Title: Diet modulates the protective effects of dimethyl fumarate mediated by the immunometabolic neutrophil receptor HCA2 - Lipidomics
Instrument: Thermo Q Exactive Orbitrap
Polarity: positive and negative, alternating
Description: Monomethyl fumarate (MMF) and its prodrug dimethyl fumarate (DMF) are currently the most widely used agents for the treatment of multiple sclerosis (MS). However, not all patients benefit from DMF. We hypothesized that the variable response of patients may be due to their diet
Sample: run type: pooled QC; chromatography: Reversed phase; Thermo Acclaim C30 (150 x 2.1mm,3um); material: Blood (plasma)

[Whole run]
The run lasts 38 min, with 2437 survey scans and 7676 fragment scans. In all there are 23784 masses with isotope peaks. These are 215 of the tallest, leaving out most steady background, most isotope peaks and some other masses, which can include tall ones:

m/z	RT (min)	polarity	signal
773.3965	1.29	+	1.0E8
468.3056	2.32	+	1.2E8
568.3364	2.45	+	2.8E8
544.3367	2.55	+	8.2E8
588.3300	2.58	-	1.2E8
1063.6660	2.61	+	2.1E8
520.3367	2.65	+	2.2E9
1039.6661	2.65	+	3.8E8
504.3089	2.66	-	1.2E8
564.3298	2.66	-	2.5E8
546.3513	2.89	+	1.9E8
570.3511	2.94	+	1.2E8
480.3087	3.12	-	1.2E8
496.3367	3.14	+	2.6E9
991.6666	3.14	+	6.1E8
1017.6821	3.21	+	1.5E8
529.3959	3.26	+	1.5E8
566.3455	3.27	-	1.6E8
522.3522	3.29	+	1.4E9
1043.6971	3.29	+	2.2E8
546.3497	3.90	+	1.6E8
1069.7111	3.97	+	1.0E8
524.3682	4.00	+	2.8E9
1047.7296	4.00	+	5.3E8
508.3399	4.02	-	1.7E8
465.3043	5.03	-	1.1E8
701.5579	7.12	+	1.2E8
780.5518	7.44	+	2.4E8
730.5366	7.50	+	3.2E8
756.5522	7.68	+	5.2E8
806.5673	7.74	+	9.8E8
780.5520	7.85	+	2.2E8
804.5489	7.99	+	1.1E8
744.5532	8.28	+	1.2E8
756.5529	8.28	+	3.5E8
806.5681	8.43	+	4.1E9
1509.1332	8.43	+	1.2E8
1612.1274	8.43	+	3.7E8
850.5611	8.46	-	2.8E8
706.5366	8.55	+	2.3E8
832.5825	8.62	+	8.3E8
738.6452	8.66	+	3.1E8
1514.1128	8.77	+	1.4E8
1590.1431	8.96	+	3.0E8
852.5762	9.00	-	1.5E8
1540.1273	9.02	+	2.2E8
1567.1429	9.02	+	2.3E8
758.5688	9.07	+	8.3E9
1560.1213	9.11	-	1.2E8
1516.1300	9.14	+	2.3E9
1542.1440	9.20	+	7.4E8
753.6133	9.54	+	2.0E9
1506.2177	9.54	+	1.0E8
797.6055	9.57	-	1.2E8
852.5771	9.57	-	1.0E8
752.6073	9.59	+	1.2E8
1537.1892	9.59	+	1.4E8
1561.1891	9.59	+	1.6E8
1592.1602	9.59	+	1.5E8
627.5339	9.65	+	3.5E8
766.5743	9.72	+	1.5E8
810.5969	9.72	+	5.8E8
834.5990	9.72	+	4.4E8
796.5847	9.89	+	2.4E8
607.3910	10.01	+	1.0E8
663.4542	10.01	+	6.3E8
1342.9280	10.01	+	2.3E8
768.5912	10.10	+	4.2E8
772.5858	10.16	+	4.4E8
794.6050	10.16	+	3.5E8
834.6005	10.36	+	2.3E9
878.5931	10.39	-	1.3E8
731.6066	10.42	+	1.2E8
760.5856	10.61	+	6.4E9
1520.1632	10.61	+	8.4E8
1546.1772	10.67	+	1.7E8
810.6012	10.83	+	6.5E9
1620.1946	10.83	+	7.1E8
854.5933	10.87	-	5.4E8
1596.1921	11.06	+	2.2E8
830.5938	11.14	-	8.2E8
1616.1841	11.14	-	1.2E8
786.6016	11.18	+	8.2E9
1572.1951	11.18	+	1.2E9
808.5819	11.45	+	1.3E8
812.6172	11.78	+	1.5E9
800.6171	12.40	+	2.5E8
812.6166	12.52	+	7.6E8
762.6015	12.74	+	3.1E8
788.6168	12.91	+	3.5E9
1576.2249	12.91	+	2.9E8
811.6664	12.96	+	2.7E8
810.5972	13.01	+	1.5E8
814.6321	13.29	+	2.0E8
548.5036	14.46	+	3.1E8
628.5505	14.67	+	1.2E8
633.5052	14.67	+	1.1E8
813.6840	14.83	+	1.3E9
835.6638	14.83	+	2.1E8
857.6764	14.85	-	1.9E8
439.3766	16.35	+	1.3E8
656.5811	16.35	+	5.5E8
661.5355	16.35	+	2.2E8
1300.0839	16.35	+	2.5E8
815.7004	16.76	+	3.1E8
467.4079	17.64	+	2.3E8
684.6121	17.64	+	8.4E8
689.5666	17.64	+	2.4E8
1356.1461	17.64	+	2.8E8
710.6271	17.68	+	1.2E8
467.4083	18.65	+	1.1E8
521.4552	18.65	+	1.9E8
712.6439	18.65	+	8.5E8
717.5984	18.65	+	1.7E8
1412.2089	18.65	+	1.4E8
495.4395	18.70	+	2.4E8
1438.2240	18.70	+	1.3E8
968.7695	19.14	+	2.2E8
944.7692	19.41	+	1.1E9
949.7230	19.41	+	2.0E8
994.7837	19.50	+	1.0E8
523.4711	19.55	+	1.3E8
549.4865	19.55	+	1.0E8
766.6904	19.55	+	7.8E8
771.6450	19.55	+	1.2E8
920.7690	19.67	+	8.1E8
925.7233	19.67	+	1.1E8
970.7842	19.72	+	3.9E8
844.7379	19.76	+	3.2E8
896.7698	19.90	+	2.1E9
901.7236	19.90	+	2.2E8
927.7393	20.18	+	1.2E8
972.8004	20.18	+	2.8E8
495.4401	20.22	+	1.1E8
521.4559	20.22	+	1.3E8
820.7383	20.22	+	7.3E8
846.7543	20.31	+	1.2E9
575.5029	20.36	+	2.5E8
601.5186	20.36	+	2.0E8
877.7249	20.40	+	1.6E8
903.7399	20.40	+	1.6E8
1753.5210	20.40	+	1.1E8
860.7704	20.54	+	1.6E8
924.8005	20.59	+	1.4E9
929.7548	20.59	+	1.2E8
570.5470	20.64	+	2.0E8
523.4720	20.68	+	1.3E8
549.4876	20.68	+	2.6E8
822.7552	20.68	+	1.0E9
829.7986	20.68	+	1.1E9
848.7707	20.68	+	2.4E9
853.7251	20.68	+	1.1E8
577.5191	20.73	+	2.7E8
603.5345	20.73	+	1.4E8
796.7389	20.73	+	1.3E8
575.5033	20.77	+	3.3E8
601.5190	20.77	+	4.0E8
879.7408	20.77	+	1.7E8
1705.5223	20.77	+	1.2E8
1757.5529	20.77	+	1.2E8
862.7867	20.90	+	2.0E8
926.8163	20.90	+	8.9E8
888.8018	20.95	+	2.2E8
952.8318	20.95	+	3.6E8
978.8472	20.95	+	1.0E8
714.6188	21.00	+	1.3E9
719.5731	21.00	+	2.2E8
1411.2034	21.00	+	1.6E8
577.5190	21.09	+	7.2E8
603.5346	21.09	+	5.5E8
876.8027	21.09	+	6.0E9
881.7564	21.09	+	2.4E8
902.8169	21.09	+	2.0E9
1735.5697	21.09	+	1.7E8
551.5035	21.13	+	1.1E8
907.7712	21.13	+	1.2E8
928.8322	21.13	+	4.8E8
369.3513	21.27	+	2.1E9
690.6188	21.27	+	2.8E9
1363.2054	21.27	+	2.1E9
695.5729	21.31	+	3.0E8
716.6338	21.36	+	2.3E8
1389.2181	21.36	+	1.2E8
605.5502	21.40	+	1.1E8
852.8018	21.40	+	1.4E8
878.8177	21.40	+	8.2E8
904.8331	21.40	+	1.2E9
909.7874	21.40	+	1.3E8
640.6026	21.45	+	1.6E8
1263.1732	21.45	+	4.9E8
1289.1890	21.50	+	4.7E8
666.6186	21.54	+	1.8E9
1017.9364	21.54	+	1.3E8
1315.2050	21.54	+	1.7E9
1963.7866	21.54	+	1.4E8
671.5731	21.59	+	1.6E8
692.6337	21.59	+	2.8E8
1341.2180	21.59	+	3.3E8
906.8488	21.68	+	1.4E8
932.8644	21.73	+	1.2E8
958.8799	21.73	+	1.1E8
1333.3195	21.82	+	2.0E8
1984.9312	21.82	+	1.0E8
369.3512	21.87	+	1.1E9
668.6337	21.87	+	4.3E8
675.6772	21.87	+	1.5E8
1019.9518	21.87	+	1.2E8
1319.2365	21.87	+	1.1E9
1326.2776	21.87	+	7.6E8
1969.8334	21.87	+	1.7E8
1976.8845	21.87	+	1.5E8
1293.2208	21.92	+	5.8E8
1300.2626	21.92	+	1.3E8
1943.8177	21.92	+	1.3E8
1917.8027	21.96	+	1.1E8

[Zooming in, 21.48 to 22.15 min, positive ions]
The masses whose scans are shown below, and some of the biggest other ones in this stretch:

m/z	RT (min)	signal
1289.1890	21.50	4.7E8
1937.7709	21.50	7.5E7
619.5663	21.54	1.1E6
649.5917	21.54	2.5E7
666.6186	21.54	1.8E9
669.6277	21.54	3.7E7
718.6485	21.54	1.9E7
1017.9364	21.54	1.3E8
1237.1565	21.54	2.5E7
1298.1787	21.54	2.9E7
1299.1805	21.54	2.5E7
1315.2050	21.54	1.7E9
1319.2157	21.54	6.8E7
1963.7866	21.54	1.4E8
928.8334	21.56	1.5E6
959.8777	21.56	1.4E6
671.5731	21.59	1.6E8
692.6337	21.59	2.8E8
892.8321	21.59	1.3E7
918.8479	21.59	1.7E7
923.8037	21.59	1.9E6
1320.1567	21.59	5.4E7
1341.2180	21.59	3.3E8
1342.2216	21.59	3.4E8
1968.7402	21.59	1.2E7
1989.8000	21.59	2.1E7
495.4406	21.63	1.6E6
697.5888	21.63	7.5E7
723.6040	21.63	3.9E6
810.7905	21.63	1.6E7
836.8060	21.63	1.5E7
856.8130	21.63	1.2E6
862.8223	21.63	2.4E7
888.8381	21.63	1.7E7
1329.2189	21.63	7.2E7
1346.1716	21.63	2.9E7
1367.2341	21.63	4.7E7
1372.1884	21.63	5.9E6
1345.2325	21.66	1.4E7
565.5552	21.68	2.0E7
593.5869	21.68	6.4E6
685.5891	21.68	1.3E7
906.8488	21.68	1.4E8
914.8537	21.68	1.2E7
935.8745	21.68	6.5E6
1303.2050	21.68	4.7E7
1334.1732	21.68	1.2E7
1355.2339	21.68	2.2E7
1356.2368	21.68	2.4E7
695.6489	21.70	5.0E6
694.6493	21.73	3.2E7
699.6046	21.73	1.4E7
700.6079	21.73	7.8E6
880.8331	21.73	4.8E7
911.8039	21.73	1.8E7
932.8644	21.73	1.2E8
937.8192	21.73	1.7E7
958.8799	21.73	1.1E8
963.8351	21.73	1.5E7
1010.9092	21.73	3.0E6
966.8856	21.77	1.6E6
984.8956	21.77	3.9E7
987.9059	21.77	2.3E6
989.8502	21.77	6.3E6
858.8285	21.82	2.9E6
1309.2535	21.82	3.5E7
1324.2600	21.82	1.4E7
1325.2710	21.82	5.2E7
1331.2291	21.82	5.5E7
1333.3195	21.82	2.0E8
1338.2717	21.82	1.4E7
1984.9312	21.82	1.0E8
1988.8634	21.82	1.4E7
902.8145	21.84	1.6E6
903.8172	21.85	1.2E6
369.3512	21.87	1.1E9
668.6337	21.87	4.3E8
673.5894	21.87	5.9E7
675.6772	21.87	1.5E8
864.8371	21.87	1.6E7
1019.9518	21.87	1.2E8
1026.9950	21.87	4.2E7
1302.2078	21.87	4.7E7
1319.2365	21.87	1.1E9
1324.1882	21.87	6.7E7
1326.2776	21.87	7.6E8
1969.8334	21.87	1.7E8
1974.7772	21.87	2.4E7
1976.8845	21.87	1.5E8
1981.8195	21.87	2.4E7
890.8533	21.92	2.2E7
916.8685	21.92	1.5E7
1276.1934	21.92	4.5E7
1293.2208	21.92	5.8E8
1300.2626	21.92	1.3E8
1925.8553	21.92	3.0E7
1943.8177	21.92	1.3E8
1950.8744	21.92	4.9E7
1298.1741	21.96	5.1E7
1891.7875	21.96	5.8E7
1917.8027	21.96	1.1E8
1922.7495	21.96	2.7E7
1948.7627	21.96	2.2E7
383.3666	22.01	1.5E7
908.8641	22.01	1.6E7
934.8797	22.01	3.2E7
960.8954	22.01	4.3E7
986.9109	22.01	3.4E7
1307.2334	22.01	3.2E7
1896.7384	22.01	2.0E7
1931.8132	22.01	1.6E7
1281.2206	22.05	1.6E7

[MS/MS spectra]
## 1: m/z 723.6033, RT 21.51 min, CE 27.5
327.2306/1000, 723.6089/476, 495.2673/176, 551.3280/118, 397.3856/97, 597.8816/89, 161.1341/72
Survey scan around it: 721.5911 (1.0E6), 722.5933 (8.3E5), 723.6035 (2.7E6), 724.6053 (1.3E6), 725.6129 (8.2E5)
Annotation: [M+Na]+ of C49H80O2; probably SE 29:1/20:4, CCC=CCC=CCC=CCC=CCCCCCCC(=O)OC1CCC2(C)C(=CCC3C2CCC2(C)C(C(C)CCC(CC)C(C)C)CCC32)C1 or a near isomer.
Annotated peaks: 161.1341 C12H17+ | 397.3856 C29H49+ | 723.6089 precursor

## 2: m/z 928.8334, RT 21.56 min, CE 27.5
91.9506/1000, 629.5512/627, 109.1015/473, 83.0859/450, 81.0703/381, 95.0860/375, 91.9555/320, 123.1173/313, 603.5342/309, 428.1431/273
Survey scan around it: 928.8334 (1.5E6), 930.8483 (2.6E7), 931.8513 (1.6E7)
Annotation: Best ion formula, uncertain: C59H110NO6+. Class: Glycerolipids.
Annotated peaks: 81.0703 C6H9+ | 83.0859 C6H11+ | 95.0860 C7H11+ | 109.1015 C8H13+ | 123.1173 C9H15+ | 603.5342 C39H71O4+ | 629.5512 C41H73O4+

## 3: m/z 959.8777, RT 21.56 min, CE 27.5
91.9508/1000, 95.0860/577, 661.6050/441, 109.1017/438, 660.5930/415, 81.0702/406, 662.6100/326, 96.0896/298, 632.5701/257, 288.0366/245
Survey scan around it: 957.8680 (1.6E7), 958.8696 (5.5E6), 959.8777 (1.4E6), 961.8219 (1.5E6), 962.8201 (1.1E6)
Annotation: By mass alone: 109.1017 C8H13+, 95.0860 C7H11+, 81.0702 C6H9+.

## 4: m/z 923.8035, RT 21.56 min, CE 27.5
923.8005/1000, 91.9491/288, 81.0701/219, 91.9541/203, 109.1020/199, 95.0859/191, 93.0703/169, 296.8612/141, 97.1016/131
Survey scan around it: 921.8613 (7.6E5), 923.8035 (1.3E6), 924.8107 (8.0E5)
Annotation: Ion formula C58H108NaO6+; adduct and structure open. Class: Glycerolipids. This ion alone may not settle the call.
Annotated peaks: 81.0701 C6H9+ | 93.0703 C7H9+ | 95.0859 C7H11+ | 97.1016 C7H13+ | 109.1020 C8H13+ | 923.8005 precursor

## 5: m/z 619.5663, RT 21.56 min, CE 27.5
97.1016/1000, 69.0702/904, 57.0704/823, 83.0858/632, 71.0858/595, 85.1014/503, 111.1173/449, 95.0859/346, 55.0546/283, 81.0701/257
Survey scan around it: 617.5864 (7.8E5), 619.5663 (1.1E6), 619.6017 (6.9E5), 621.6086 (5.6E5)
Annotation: Likely formula C40H76O5 ([M+H-H2O]+, ion C40H75O4+). Class: Glycerolipids.
Annotated peaks: 55.0546 C4H7+ | 57.0704 C4H9+ | 69.0702 C5H9+ | 71.0858 C5H11+ | 81.0701 C6H9+ | 83.0858 C6H11+ | 85.1014 C6H13+ | 95.0859 C7H11+ | 97.1016 C7H13+ | 111.1173 C8H15+

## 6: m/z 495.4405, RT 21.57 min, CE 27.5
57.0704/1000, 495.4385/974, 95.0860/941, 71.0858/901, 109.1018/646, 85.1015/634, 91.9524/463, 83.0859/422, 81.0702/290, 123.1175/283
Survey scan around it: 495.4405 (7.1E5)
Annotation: Best ion formula, uncertain: C31H59O4+.
Annotated peaks: 57.0704 C4H9+ | 71.0858 C5H11+ | 81.0702 C6H9+ | 83.0859 C6H11+ | 85.1015 C6H13+ | 95.0860 C7H11+ | 109.1018 C8H13+ | 123.1175 C9H15+ | 495.4385 precursor

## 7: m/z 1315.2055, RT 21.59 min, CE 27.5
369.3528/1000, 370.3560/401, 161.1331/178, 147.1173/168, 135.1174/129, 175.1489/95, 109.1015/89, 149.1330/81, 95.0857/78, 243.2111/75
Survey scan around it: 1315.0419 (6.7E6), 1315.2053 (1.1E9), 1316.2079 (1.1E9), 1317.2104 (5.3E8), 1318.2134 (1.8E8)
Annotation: Lipid CE 18:2 (C45H76O2, [2M+NH4]+); chains and positions are not fixed. This ion alone may not settle the call.
Annotated peaks: 95.0857 C7H11+ | 109.1015 C8H13+ | 135.1174 C10H15+ | 147.1173 C11H15+ | 149.1330 C11H17+ | 161.1331 C12H17+ | 175.1489 C13H19+ | 243.2111 C18H27+ | 369.3528 C27H45+

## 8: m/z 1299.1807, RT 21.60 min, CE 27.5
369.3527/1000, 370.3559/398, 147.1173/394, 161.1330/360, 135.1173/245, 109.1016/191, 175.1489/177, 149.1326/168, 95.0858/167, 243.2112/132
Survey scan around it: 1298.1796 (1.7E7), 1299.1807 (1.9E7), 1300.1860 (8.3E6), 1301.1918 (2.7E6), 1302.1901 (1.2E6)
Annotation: By mass alone: 161.1330 C12H17+, 147.1173 C11H15+, 135.1173 C10H15+, 109.1016 C8H13+, 95.0858 C7H11+.

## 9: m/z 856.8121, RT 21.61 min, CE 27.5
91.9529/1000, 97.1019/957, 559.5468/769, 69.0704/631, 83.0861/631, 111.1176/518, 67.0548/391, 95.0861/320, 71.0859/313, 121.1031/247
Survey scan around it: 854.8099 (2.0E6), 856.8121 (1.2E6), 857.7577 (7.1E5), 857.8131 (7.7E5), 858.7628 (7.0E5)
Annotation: By mass alone: 111.1176 C8H15+, 97.1019 C7H13+, 95.0861 C7H11+, 83.0861 C6H11+, 71.0859 C5H11+, 69.0704 C5H9+, 67.0548 C5H7+.

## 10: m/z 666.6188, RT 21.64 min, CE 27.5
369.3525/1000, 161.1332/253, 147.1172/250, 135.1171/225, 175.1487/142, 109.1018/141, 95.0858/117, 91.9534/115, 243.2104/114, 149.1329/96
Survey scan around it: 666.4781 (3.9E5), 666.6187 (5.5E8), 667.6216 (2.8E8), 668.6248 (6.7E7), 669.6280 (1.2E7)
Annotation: Appears at about the same time as scan 7, and the two masses fit one molecule, C45H76O2, as [2M+NH4]+ there and [M+NH4]+ here. Fragments are those of a cholesteryl ester. Mass fits CE 18:2, C45H76O2, as [M+NH4]+.
Annotated peaks: 95.0858 C7H11+ | 109.1018 C8H13+ | 135.1171 C10H15+ | 147.1172 C11H15+ | 149.1329 C11H17+ | 161.1332 C12H17+ | 175.1487 C13H19+ | 243.2104 C18H27+ | 369.3525 C27H45+

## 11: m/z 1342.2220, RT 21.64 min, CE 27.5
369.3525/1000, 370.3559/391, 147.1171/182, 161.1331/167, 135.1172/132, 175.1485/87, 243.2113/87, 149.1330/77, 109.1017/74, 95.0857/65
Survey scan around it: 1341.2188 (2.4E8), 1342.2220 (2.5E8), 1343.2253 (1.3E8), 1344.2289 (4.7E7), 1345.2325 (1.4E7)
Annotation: By mass alone: 161.1331 C12H17+, 149.1330 C11H17+, 147.1171 C11H15+, 135.1172 C10H15+, 109.1017 C8H13+, 95.0857 C7H11+.

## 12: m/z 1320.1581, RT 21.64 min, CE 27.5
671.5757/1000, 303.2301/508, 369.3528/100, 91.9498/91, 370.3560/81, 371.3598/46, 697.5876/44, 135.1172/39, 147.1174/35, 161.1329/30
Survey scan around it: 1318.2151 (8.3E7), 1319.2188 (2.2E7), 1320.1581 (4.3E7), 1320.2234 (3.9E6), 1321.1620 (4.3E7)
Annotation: Appears at about the same time as scan 7, and together they fit one molecule, C45H76O2, as [2M+NH4]+ there and [2M+Na]+ here. The ion is then C90H152NaO4+.

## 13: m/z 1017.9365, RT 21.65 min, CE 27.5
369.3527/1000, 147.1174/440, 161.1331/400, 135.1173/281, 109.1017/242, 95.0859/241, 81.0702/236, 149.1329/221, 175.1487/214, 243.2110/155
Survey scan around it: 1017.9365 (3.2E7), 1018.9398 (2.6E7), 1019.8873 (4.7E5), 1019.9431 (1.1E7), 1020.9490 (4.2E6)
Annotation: By mass alone: 161.1331 C12H17+, 149.1329 C11H17+, 147.1174 C11H15+, 135.1173 C10H15+, 109.1017 C8H13+, 95.0859 C7H11+, 81.0702 C6H9+.

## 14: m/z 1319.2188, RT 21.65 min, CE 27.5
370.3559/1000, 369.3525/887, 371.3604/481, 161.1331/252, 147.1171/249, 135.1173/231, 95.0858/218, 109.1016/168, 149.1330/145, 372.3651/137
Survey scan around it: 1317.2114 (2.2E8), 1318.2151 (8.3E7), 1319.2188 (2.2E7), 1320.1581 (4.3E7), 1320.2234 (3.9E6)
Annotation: By mass alone: 161.1331 C12H17+, 149.1330 C11H17+, 147.1171 C11H15+, 135.1173 C10H15+, 109.1016 C8H13+, 95.0858 C7H11+.

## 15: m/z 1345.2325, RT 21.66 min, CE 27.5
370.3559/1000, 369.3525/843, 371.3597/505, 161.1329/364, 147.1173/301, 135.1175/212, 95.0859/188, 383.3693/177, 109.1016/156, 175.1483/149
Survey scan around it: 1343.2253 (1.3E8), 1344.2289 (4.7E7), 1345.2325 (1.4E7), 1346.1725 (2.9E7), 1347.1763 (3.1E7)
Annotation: By mass alone: 161.1329 C12H17+, 147.1173 C11H15+, 135.1175 C10H15+, 109.1016 C8H13+, 95.0859 C7H11+.

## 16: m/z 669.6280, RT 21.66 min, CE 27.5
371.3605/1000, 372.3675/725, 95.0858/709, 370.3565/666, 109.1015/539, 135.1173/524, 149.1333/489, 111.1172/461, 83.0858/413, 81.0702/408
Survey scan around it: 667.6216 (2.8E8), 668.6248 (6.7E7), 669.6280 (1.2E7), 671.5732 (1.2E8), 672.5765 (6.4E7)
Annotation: Best ion formula, uncertain: C44H81N2O2+. The call may need more than this one scan.
Annotated peaks: 81.0702 C6H9+ | 83.0858 C6H11+ | 95.0858 C7H11+ | 109.1015 C8H13+ | 111.1172 C8H15+ | 135.1173 C10H15+ | 149.1333 C11H17+
Structure candidates for C44H80N2O2 [M+H]+, most likely first: CCCCCCCCCCCCCCCCCC(=O)NCc1cccc(CNC(=O)CCCCCCCCCCCCCCCCC)c1, p=0.32 | none of these, p=0.68

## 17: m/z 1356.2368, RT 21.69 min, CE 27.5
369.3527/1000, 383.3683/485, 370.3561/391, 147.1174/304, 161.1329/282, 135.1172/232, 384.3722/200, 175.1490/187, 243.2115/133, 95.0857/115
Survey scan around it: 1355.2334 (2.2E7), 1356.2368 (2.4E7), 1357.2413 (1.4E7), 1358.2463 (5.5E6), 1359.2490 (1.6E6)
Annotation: By mass alone: 161.1329 C12H17+, 147.1174 C11H15+, 135.1172 C10H15+, 95.0857 C7H11+.

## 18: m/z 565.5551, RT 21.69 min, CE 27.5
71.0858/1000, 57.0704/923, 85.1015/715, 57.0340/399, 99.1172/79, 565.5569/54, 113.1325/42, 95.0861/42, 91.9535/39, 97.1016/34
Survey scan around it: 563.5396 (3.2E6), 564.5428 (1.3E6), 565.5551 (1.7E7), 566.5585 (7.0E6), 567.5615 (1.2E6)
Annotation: Precursor ion composition C37H73O3+; no structure assigned.
Annotated peaks: 57.0340 C3H5O+ | 57.0704 C4H9+ | 71.0858 C5H11+ | 85.1015 C6H13+ | 95.0861 C7H11+ | 99.1172 C7H15+ | 113.1325 C8H17+ | 565.5569 precursor

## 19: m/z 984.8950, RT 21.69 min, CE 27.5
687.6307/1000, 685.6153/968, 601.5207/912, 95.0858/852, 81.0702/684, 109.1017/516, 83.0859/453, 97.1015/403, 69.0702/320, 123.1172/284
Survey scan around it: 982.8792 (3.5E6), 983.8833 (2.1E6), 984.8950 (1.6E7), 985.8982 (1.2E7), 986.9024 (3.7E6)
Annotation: Level 3: TG 60:4 | C63H114O6 | [M+NH4]+. Only the total of carbons and double bonds is known.
Annotated peaks: 69.0702 C5H9+ | 81.0702 C6H9+ | 83.0859 C6H11+ | 95.0858 C7H11+ | 97.1015 C7H13+ | 109.1017 C8H13+ | 123.1172 C9H15+ | 601.5207 C39H69O4+ | 685.6153 C45H81O4+ | 687.6307 C45H83O4+

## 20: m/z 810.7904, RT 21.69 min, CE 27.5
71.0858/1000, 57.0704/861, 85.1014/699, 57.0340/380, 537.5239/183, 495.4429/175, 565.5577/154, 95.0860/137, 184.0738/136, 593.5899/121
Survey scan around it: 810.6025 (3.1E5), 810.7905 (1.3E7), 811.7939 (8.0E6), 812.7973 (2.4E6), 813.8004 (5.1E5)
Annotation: Likely formula C51H100O5 ([M+NH4]+, ion C51H104NO5+). Class: Glycerolipids.
Annotated peaks: 57.0340 C3H5O+ | 57.0704 C4H9+ | 71.0858 C5H11+ | 85.1014 C6H13+ | 95.0860 C7H11+ | 537.5239 C35H69O3+ | 565.5577 C37H73O3+ | 593.5899 C39H77O3+

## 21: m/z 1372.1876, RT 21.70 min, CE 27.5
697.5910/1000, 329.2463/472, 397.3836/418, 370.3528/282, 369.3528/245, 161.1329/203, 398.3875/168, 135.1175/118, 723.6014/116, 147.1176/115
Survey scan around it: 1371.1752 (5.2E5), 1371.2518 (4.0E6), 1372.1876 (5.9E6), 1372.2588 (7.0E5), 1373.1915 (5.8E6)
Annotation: Ion formula C94H156NaO4+; adduct and structure open. Class: Steroids and steroid derivatives. This ion alone may not settle the call.
Annotated peaks: 135.1175 C10H15+ | 147.1176 C11H15+ | 161.1329 C12H17+

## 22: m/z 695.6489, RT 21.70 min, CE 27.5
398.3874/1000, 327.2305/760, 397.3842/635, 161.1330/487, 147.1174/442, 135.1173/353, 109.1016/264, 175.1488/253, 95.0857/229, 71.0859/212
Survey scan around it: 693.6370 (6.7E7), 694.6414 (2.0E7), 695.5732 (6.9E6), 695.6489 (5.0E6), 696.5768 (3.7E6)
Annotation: Best ion formula, uncertain: C47H84NO2+. Class: Steroids and steroid derivatives. The selected precursor is its M+1 isotope peak. The spectrum may be mixed.

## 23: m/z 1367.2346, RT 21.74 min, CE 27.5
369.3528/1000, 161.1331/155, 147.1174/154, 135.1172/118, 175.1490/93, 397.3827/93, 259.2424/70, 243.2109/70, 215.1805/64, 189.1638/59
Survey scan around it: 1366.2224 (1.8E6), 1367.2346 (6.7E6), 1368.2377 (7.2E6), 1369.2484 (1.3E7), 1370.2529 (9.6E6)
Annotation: Tentatively CCCCCC=CCC=CCC=CCCCCC(=O)OC1CCC2(C)C(=CCC3C2CCC2(C)C(C(C)CCC(CC)C(C)C)CCC32)C1 or a related isomer (C47H78O2, [2M+NH4]+). Class: Steroids and steroid derivatives. This ion alone may not settle the call.
Annotated peaks: 135.1172 C10H15+ | 147.1174 C11H15+ | 161.1331 C12H17+ | 175.1490 C13H19+ | 189.1638 C14H21+ | 215.1805 C16H23+ | 243.2109 C18H27+ | 259.2424 C19H31+ | 369.3528 C27H45+ | 397.3827 C29H49+

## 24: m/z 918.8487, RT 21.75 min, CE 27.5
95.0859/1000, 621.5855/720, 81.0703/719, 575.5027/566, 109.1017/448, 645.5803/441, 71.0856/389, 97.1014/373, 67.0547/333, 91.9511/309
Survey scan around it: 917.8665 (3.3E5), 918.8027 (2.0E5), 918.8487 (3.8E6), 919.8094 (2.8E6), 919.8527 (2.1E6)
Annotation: Ion formula C58H112NO6+; adduct and structure open. Class: Glycerolipids.
Annotated peaks: 67.0547 C5H7+ | 71.0856 C5H11+ | 81.0703 C6H9+ | 95.0859 C7H11+ | 97.1014 C7H13+ | 109.1017 C8H13+ | 575.5027 C37H67O4+ | 621.5855 C40H77O4+ | 645.5803 C42H77O4+

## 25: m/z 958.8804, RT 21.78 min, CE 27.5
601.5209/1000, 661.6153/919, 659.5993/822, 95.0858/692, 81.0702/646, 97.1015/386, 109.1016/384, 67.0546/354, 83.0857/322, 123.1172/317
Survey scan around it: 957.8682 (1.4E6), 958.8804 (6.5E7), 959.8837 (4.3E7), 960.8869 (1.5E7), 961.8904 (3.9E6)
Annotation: Level 3: TG 58:3 | C61H112O6 | [M+NH4]+.
Annotated peaks: 67.0546 C5H7+ | 81.0702 C6H9+ | 83.0857 C6H11+ | 95.0858 C7H11+ | 97.1015 C7H13+ | 109.1016 C8H13+ | 123.1172 C9H15+ | 601.5209 C39H69O4+ | 659.5993 C43H79O4+ | 661.6153 C43H81O4+

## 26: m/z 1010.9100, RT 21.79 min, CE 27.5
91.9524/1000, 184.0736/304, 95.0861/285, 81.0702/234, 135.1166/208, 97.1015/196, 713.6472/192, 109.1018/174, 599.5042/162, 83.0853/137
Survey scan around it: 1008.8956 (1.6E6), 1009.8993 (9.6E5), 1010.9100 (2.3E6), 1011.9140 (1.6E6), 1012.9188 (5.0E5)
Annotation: By mass alone: 109.1018 C8H13+, 97.1015 C7H13+, 95.0861 C7H11+, 83.0853 C6H11+, 81.0702 C6H9+.

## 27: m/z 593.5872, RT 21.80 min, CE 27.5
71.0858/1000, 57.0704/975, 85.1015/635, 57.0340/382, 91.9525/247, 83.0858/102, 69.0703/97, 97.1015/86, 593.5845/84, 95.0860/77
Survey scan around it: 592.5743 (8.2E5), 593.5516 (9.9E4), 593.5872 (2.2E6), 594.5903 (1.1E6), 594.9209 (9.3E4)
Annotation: Tentative formulas, best first: C39H77O3+, score 0.86. Top candidate: [M+H]+ of C39H76O3. Under C39H77O3+: assigned product ions: 97.1015 C7H13+, 95.0860 C7H11+, 85.1015 C6H13+, 83.0858 C6H11+, 71.0858 C5H11+, 69.0703 C5H9+, 57.0704 C4H9+, 57.0340 C3H5O+.

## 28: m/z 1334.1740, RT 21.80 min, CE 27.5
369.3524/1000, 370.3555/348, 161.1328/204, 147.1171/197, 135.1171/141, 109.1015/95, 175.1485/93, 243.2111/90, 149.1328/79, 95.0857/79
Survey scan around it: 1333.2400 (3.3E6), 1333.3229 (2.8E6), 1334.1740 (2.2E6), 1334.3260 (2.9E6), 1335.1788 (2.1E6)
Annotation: By mass alone: 161.1328 C12H17+, 149.1328 C11H17+, 147.1171 C11H15+, 135.1171 C10H15+, 109.1015 C8H13+, 95.0857 C7H11+. The spectrum may be mixed.

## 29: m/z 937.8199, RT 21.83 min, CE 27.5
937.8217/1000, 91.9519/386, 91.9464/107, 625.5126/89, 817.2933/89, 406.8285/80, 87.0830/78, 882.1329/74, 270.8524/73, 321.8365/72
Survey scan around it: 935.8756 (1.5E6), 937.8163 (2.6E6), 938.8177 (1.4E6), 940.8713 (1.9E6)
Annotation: Ion formula C59H110NaO6+; adduct and structure open. This ion alone may not settle the call.

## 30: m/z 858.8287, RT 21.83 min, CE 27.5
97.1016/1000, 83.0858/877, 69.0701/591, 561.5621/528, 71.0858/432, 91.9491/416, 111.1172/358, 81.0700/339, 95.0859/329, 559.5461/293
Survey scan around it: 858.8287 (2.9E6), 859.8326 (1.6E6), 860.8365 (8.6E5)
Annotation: Best ion formula, uncertain: C56H108NO4+. This ion alone may not settle the call.
Annotated peaks: 69.0701 C5H9+ | 71.0858 C5H11+ | 81.0700 C6H9+ | 83.0858 C6H11+ | 95.0859 C7H11+ | 97.1016 C7H13+ | 111.1172 C8H15+ | 559.5461 C38H71O2+ | 561.5621 C38H73O2+

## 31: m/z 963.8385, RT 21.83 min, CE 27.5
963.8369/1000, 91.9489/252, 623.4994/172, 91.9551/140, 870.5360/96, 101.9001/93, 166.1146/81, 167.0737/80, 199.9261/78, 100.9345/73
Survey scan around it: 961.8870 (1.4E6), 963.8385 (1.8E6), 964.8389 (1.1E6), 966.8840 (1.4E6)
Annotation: Elutes with scan 25, and together they fit one molecule, C61H112O6, as [M+NH4]+ there and [M+Na]+ here. The ion is then C61H112NaO6+.

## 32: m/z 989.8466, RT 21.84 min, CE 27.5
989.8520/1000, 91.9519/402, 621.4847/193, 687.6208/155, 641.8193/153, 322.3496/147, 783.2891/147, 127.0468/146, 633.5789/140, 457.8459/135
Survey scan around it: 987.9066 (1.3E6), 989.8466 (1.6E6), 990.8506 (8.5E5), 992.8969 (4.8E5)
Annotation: Comes out with scan 19, and together they fit one molecule, C63H114O6, as [M+NH4]+ there and [M+Na]+ here. The ion is then C63H114NaO6+.

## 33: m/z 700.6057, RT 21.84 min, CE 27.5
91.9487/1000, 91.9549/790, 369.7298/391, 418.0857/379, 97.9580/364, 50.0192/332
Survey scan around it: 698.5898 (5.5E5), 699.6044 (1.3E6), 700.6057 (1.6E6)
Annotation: Best ion formula, uncertain: C47H80NaO2+. The selected precursor is its M+1 isotope peak.

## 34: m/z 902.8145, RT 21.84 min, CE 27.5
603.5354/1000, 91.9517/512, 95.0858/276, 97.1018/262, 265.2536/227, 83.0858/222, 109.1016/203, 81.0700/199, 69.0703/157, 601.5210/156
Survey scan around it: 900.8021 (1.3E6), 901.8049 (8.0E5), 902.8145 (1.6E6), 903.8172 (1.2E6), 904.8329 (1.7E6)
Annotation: Likely formula C57H104O6 ([M+NH4]+, ion C57H108NO6+). Class: Glycerolipids.
Annotated peaks: 69.0703 C5H9+ | 81.0700 C6H9+ | 83.0858 C6H11+ | 95.0858 C7H11+ | 97.1018 C7H13+ | 109.1016 C8H13+ | 265.2536 C18H33O+ | 601.5210 C39H69O4+ | 603.5354 C39H71O4+

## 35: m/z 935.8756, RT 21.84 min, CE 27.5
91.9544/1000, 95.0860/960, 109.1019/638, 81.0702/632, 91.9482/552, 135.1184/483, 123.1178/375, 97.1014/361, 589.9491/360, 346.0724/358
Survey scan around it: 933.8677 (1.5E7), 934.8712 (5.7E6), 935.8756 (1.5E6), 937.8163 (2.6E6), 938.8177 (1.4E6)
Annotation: Best ion formula, uncertain: C58H115N2O6+. This ion alone may not settle the call.
Annotated peaks: 81.0702 C6H9+ | 95.0860 C7H11+ | 97.1014 C7H13+ | 109.1019 C8H13+ | 123.1178 C9H15+ | 135.1184 C10H15+

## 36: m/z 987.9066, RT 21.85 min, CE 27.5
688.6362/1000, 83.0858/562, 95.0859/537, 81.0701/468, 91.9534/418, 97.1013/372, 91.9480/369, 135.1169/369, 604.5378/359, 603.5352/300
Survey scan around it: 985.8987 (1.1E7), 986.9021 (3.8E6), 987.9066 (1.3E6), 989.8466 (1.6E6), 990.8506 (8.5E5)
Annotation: Best ion formula, uncertain: C63H120NO6+. Class: Glycerolipids. The selected precursor is its M+1 isotope peak.

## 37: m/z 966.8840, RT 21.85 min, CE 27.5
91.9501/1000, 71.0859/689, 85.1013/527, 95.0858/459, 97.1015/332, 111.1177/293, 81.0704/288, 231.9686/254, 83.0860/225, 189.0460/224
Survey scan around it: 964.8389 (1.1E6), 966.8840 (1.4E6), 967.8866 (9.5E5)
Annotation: By mass alone: 111.1177 C8H15+, 97.1015 C7H13+, 95.0858 C7H11+, 85.1013 C6H13+, 83.0860 C6H11+, 81.0704 C6H9+, 71.0859 C5H11+.

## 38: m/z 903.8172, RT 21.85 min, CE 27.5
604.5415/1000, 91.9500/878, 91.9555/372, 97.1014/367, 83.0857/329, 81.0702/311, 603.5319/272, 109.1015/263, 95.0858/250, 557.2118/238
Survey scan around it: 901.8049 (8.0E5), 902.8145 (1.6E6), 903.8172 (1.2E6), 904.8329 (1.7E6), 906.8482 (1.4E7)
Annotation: Best ion formula, uncertain: C57H108NO6+.

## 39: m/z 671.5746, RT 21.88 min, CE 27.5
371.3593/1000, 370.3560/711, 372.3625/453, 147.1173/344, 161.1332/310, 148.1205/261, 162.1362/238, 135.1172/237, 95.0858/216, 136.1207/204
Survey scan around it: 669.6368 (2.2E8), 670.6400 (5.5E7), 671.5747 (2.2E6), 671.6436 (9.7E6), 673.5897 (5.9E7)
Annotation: Ion formula C45H76NaO2+; adduct and structure open. Class: Steroids and steroid derivatives. This ion alone may not settle the call. The spectrum may be mixed.
Annotated peaks: 95.0858 C7H11+ | 135.1172 C10H15+ | 147.1173 C11H15+ | 161.1332 C12H17+

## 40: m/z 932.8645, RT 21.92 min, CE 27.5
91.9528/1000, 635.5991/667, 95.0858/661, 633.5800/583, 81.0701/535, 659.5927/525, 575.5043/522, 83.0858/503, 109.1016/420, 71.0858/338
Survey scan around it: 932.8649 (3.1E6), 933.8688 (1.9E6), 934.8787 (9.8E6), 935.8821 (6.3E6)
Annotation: Lipid: TG 56:2 (C59H110O6, [M+NH4]+). Sum composition; the individual chains are not resolved.
Annotated peaks: 71.0858 C5H11+ | 81.0701 C6H9+ | 83.0858 C6H11+ | 95.0858 C7H11+ | 109.1016 C8H13+ | 575.5043 C37H67O4+ | 633.5800 C41H77O4+ | 635.5991 C41H79O4+

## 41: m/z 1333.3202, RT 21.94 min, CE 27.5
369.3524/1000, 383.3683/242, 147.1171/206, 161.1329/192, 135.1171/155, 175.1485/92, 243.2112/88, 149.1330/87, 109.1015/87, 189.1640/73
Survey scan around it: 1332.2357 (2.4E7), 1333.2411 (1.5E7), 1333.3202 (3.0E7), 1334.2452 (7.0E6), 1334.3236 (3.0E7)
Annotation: By mass alone: 161.1329 C12H17+, 149.1330 C11H17+, 147.1171 C11H15+, 135.1171 C10H15+, 109.1015 C8H13+.

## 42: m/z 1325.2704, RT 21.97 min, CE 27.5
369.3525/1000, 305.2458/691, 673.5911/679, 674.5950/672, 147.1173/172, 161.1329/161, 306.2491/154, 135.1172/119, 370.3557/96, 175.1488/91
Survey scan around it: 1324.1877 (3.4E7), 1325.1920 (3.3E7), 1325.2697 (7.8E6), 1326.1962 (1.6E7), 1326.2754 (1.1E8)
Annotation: By mass alone: 161.1329 C12H17+, 147.1173 C11H15+, 135.1172 C10H15+. The spectrum may be mixed.

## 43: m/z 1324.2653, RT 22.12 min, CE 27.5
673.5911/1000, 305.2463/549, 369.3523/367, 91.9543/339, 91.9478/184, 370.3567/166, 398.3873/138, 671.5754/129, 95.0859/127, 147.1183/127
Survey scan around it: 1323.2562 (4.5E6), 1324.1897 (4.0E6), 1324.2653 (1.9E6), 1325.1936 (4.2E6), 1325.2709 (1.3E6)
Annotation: By mass alone: 147.1183 C11H15+, 95.0859 C7H11+. The spectrum may be mixed.

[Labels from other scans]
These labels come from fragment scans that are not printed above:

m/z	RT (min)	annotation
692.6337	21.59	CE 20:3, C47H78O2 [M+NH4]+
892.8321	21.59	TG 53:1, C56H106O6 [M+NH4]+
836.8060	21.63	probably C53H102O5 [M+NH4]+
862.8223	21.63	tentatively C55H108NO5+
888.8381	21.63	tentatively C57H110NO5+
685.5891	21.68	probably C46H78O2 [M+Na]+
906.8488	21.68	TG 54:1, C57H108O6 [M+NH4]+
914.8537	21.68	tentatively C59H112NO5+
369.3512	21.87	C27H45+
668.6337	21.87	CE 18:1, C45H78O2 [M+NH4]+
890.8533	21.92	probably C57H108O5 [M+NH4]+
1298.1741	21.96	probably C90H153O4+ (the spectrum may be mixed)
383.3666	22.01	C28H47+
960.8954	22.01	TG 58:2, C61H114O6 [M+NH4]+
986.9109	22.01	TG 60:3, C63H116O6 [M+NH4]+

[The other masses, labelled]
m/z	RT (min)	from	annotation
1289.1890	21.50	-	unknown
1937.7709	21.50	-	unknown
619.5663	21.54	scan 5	probably C40H76O5 [M+H-H2O]+
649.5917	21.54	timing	probably [M+H]+ of the molecule that gives 666.6186 (CE 18:2)
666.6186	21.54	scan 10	CE 18:2, C45H76O2 [M+NH4]+
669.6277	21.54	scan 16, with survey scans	probably an isotope peak of 666.6186, and not the ion that its scan alone suggests
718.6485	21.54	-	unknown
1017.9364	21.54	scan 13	unknown
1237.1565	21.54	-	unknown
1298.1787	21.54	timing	probably [2M+H]+ of the molecule that gives 666.6186 (CE 18:2)
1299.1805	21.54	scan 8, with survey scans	probably an isotope peak of 1298.1787
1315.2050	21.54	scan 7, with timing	probably [2M+NH4]+ of the molecule that gives 666.6186 (CE 18:2)
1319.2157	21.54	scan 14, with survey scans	probably an isotope peak of 1315.2050
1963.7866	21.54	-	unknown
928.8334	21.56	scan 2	tentatively C59H110NO6+
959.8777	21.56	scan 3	unknown
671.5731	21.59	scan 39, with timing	probably [M+Na]+ of the molecule that gives 666.6186 (CE 18:2)
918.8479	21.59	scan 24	C58H112NO6+
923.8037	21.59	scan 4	probably C58H108NaO6+
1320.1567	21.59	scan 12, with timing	probably [2M+Na]+ of the molecule that gives 666.6186 (CE 18:2)
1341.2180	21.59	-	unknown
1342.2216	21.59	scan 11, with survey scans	probably an isotope peak of 1341.2180
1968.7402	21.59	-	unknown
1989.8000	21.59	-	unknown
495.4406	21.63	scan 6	tentatively C31H59O4+
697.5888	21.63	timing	probably [M+Na]+ of the molecule that gives 692.6337 (CE 20:3)
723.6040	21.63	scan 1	likely SE 29:1/20:4 or an isomer, C49H80O2 [M+Na]+
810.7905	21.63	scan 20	probably C51H100O5 [M+NH4]+
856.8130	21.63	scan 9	unknown
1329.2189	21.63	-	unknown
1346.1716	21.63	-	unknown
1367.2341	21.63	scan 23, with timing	tentatively CCCCCC=CCC=CCC=CCCCCC(=O)OC1CCC2(C)C(=CCC3C2CCC2(C)C(C(C)CCC(CC)C(C)C)CCC32)C1 or an isomer, C47H78O2 [2M+NH4]+, though it may just be [2M+NH4]+ of the molecule that gives 692.6337 (CE 20:3)
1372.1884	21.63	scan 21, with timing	probably [2M+Na]+ of the molecule that gives 692.6337 (CE 20:3)
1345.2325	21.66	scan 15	unknown
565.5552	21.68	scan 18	C37H73O3+
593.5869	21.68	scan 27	unknown
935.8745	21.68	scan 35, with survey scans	probably an isotope peak of 932.8644, and not the ion that its scan alone suggests
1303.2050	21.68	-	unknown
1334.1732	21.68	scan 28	unknown
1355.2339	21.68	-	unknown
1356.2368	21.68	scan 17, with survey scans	probably an isotope peak of 1355.2339
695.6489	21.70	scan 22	perhaps an isotope peak of C47H84NO2+
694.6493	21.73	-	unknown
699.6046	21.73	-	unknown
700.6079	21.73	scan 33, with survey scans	probably an isotope peak of 699.6046
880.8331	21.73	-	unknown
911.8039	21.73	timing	probably [M+Na]+ of the molecule that gives 906.8488 (TG 54:1)
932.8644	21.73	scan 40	TG 56:2, C59H110O6 [M+NH4]+
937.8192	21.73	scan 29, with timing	probably [M+Na]+ of the molecule that gives 932.8644 (TG 56:2)
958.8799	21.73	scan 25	TG 58:3, C61H112O6 [M+NH4]+
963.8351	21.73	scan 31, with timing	probably [M+Na]+ of the molecule that gives 958.8799 (TG 58:3)
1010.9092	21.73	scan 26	unknown
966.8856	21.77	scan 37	unknown
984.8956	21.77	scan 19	TG 60:4, C63H114O6 [M+NH4]+
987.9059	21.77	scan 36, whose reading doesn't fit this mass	unknown
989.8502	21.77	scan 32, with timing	probably [M+Na]+ of the molecule that gives 984.8956 (TG 60:4)
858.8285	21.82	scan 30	tentatively C56H108NO4+
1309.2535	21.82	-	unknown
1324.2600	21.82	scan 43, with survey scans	probably an isotope peak of 1319.2365
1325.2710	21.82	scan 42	unknown
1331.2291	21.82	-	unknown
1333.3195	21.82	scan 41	unknown
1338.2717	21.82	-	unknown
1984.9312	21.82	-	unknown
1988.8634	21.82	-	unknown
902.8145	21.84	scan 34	probably C57H104O6 [M+NH4]+
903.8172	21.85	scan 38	perhaps an isotope peak of C57H108NO6+
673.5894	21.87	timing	probably [M+Na]+ of the molecule that gives 668.6337 (CE 18:1)
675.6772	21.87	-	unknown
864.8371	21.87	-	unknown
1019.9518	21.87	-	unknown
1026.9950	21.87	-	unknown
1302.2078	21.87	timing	probably [2M+H]+ of the molecule that gives 668.6337 (CE 18:1)
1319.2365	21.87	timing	probably [2M+NH4]+ of the molecule that gives 668.6337 (CE 18:1)
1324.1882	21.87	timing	probably [2M+Na]+ of the molecule that gives 668.6337 (CE 18:1)
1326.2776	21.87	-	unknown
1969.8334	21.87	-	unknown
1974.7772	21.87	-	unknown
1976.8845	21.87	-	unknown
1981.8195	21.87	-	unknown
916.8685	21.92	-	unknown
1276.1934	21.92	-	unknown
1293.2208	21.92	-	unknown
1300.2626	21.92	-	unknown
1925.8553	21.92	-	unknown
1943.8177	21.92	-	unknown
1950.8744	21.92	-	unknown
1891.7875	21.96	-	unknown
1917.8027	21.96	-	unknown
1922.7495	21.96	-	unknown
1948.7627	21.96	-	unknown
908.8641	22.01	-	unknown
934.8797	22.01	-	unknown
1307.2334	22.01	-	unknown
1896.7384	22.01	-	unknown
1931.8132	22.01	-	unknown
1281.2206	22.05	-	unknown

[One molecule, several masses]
- At 21.54 min, 6 masses probably come from one molecule, CE 18:2 (C45H76O2): 666.6186 [M+NH4]+, 649.5917 [M+H]+, 671.5731 [M+Na]+, 1298.1787 [2M+H]+, 1320.1567 [2M+Na]+ and 1315.2050 [2M+NH4]+.
- At 21.59 min, 3 masses probably come from one molecule, CE 20:3 (C47H78O2): 692.6337 [M+NH4]+, 697.5888 [M+Na]+ and 1372.1884 [2M+Na]+.
- At 21.68 min, 2 masses probably come from one molecule, TG 54:1 (C57H108O6): 906.8488 [M+NH4]+ and 911.8039 [M+Na]+.
- At 21.73 min, 2 masses probably come from one molecule, TG 56:2 (C59H110O6): 932.8644 [M+NH4]+ and 937.8192 [M+Na]+.
- At 21.73 min, 2 masses probably come from one molecule, TG 58:3 (C61H112O6): 958.8799 [M+NH4]+ and 963.8351 [M+Na]+.
- At 21.77 min, 2 masses probably come from one molecule, TG 60:4 (C63H114O6): 984.8956 [M+NH4]+ and 989.8502 [M+Na]+.
- At 21.87 min, 5 masses probably come from one molecule, CE 18:1 (C45H78O2): 668.6337 [M+NH4]+, 673.5894 [M+Na]+, 1302.2078 [2M+H]+, 1324.1882 [2M+Na]+ and 1319.2365 [2M+NH4]+.